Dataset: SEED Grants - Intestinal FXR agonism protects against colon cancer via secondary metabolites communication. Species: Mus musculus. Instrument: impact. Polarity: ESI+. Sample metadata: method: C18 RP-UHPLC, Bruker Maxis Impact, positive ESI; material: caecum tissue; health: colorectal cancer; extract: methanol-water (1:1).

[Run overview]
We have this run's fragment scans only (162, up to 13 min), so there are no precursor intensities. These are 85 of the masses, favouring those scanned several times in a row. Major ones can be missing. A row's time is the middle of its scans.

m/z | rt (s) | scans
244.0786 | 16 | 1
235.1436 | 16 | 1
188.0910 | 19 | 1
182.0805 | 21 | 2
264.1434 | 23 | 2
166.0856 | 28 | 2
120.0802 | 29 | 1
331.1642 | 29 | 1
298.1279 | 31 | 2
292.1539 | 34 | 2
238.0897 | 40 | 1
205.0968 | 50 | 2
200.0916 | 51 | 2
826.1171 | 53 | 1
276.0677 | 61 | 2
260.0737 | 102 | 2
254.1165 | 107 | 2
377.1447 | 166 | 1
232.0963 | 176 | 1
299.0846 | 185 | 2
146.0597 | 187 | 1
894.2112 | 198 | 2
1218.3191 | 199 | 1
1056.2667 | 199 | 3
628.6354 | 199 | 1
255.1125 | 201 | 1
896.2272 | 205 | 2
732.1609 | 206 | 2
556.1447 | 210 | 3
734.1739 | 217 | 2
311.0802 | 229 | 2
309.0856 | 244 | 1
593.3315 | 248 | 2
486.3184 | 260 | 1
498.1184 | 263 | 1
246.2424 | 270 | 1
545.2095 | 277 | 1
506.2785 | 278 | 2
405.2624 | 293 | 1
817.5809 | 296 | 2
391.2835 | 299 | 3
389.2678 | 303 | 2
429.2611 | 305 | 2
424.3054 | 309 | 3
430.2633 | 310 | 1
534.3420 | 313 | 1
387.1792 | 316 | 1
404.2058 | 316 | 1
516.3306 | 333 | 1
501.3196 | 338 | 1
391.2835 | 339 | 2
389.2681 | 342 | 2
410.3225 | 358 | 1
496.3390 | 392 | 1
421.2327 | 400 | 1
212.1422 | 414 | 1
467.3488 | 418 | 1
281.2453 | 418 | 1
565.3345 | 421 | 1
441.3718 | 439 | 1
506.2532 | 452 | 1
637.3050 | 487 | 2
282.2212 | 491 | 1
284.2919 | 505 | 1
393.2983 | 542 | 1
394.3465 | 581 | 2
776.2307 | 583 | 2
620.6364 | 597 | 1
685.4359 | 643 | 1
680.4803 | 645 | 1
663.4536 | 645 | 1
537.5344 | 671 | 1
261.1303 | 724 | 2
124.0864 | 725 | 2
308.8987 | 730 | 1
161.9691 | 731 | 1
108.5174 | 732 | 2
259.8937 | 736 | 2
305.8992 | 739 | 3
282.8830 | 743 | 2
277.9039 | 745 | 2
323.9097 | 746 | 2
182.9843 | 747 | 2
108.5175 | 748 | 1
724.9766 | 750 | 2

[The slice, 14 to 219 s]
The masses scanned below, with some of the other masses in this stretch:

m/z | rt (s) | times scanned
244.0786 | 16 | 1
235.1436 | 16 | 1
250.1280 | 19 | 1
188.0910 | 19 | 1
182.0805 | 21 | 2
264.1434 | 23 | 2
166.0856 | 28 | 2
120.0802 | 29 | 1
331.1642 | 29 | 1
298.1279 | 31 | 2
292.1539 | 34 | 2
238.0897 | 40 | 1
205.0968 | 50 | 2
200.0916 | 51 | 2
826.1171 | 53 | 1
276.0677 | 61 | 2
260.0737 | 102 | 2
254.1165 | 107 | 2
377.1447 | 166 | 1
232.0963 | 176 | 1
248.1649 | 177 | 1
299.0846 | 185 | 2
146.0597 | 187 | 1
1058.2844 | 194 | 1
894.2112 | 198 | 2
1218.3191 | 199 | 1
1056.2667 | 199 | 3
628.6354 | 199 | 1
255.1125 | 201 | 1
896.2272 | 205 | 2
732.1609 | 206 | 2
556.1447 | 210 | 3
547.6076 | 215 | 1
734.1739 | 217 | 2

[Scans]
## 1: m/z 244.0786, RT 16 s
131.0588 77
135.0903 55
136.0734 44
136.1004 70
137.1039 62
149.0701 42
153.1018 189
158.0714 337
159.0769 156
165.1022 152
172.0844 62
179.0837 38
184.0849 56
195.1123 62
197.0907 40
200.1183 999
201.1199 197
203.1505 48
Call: Composition C8H15NNaO6+; not identified further. Another ion of the same compound would help confirm this. Some main peaks are unassigned, so the spectrum may be mixed.

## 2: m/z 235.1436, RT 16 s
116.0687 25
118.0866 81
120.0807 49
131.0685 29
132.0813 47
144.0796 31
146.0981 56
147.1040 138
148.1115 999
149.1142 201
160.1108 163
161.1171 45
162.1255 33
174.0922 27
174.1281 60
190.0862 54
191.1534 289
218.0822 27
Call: Ion C13H19N2O2+, likely [M+H]+ of C13H18N2O2; structure open. Estimated probability 0.73.

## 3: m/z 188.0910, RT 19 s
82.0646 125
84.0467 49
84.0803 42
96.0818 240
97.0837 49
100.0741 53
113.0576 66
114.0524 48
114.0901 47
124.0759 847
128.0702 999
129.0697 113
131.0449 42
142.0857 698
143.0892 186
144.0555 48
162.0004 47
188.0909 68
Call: Tentative composition C8H14NO4+. This spectrum alone may not be enough to confirm it. Estimated probability 0.82.
Ranked candidates for C8H13NO4 [M+H]+: 2-(prop-2-enylamino)pentanedioic acid, C=CCNC(CCC(=O)O)C(=O)O: 0.07; 6-(carboxymethyl)piperidine-2-carboxylic acid, O=C(O)CC1CCCC(C(=O)O)N1: 0.04; 2-(cyclopropylamino)pentanedioic acid, O=C(O)CCC(NC1CC1)C(=O)O: 0.03; not listed: 0.86

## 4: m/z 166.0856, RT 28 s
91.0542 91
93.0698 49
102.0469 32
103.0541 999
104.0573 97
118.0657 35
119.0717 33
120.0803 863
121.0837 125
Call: [M+H]+, C9H11NO2, NC(Cc1ccccc1)C(=O)O, Phenylalanine [level 2]

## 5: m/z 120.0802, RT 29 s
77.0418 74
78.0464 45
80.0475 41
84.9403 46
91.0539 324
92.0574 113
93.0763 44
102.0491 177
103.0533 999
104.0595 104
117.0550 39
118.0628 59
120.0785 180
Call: Composition C8H10N+; not identified further. This scan alone may not settle the call. Estimated probability 0.98.

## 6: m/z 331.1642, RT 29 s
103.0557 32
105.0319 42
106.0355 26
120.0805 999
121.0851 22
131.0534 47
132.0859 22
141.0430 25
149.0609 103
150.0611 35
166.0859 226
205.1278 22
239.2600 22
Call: Appears at about the same time as scan 4, and together they fit one molecule, C9H11NO2, as [M+H]+ there and [2M+H]+ here. Likely Phenylalanine, NC(Cc1ccccc1)C(=O)O (C9H11NO2, [2M+H]+). Estimated probability 0.87. Likely class: Carboxylic acids and derivatives. Another ion of the same compound would help confirm this.

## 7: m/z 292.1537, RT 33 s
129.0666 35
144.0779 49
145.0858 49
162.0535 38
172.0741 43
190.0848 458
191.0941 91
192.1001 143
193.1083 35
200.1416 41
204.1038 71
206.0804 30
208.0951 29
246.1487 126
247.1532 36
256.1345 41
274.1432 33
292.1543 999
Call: Ion C16H22NO4+, likely [M+H]+ of C16H21NO4; structure open. Estimated probability 0.87.

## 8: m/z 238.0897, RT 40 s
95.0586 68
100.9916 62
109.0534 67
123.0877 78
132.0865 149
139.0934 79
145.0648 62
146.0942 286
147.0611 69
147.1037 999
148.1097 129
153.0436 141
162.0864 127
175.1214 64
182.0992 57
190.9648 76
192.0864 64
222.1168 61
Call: Tentative composition C11H13N2O4+. The selected precursor is its M+1 isotope peak. Estimated probability 0.56.

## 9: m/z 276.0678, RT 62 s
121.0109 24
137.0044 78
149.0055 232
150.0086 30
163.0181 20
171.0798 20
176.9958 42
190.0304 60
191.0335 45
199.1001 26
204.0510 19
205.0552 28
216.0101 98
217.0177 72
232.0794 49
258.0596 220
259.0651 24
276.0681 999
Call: Ion C14H14NO3S+, likely [M+H]+ of C14H13NO3S; structure open. Estimated probability 0.79.

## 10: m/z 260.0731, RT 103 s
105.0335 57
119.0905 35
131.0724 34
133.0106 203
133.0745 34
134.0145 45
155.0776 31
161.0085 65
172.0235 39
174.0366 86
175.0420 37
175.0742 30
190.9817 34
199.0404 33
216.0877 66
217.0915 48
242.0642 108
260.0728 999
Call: Tentative composition C14H14NO2S+.

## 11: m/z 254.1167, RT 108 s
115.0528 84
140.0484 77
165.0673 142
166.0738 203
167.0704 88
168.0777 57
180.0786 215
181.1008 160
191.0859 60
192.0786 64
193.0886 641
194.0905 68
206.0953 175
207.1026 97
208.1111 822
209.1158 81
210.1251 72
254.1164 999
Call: Ion C16H16NO2+, likely [M+H]+ of C16H15NO2; structure open. This scan alone may not settle the call. Estimated probability 0.72.

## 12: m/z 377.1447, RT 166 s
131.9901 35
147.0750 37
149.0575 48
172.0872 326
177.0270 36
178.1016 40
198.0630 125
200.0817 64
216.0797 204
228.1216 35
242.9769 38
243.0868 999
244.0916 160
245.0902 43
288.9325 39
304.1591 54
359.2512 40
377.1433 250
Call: Fragments: 243.0868 C12H11N4O2+, 216.0797 C16H10N+, 172.0872 C10H10N3+. Likely Riboflavin, Cc1cc2nc3c(=O)[nH]c(=O)nc-3n(CC(O)C(O)C(O)CO)c2cc1C (C17H20N4O6, [M+H]+). Estimated probability 0.90.
Ranked candidates for C17H20N4O6 [M+H]+: Riboflavin, Cc1cc2nc3c(=O)[nH]c(=O)nc-3n(CC(O)C(O)C(O)CO)c2cc1C: 0.90; not listed: 0.10

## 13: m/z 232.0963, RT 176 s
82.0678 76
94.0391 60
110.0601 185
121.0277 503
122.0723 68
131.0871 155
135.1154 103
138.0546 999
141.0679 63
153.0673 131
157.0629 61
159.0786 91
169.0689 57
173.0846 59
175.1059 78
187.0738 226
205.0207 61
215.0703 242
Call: Tentative composition C13H14NO3+. Another ion of the same compound would help confirm this. Estimated probability 0.66.

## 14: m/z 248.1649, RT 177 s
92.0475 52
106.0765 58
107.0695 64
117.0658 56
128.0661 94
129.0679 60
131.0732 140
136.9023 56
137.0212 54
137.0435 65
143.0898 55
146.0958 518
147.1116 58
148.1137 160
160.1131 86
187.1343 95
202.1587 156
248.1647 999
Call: Ion C15H22NO2+, likely [M+H]+ of C15H21NO2; structure open. This scan alone may not settle the call. Estimated probability 0.70.

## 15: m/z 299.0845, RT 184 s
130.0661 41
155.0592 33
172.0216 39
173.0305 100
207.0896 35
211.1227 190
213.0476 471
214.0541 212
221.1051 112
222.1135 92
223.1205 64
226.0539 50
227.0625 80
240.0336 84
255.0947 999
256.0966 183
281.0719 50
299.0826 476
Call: Tentative composition C16H15N2O2S+. Estimated probability 0.72.

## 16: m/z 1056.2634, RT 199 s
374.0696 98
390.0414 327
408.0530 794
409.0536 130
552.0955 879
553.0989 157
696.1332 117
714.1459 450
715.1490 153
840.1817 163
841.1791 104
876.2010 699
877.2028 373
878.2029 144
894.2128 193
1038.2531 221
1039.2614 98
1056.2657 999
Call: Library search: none. Formula: undetermined. Mass differences fit H2O to 1038.2531, C6H10O5 to 894.2128, C6H12O6 to 876.2010.

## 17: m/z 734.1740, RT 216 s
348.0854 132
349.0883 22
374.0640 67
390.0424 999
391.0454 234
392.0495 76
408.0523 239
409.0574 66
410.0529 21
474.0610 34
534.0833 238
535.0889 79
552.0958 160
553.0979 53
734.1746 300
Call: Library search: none. Tentative formulas, best first: C27H37NNaO21+, score 0.26.

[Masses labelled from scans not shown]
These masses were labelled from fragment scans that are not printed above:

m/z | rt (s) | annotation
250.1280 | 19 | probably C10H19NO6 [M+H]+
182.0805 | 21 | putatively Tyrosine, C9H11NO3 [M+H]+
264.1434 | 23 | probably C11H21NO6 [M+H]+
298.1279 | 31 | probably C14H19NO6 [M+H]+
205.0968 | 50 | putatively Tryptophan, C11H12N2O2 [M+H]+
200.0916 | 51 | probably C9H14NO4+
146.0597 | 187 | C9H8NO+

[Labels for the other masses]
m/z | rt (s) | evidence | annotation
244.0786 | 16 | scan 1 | probably C8H15NNaO6+ (the spectrum may be mixed)
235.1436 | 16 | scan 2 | probably C13H18N2O2 [M+H]+
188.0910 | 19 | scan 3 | tentatively C8H14NO4+
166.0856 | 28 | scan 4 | putatively Phenylalanine, C9H11NO2 [M+H]+
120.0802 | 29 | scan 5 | probably C8H10N+
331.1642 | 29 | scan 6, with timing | probably [2M+H]+ of the molecule that gives 166.0856 (putatively Phenylalanine)
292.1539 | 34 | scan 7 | probably C16H21NO4 [M+H]+
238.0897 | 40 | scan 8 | perhaps an isotope peak of C11H13N2O4+
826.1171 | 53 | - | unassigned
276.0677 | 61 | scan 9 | probably C14H13NO3S [M+H]+
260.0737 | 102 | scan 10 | tentatively C14H14NO2S+
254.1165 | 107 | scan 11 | probably C16H15NO2 [M+H]+
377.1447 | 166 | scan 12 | likely Riboflavin, C17H20N4O6 [M+H]+
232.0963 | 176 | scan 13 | tentatively C13H14NO3+
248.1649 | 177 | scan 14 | probably C15H21NO2 [M+H]+
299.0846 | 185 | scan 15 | tentatively C16H15N2O2S+
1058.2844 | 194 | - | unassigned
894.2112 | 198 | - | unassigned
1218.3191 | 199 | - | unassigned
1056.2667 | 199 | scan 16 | unassigned
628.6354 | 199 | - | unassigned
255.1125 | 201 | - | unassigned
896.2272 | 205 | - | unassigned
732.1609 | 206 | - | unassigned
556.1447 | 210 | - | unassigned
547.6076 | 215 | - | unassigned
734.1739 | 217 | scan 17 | unassigned

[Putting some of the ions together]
- At 28 s, 2 masses probably come from one molecule, putatively Phenylalanine (C9H11NO2): 166.0856 [M+H]+ and 331.1642 [2M+H]+.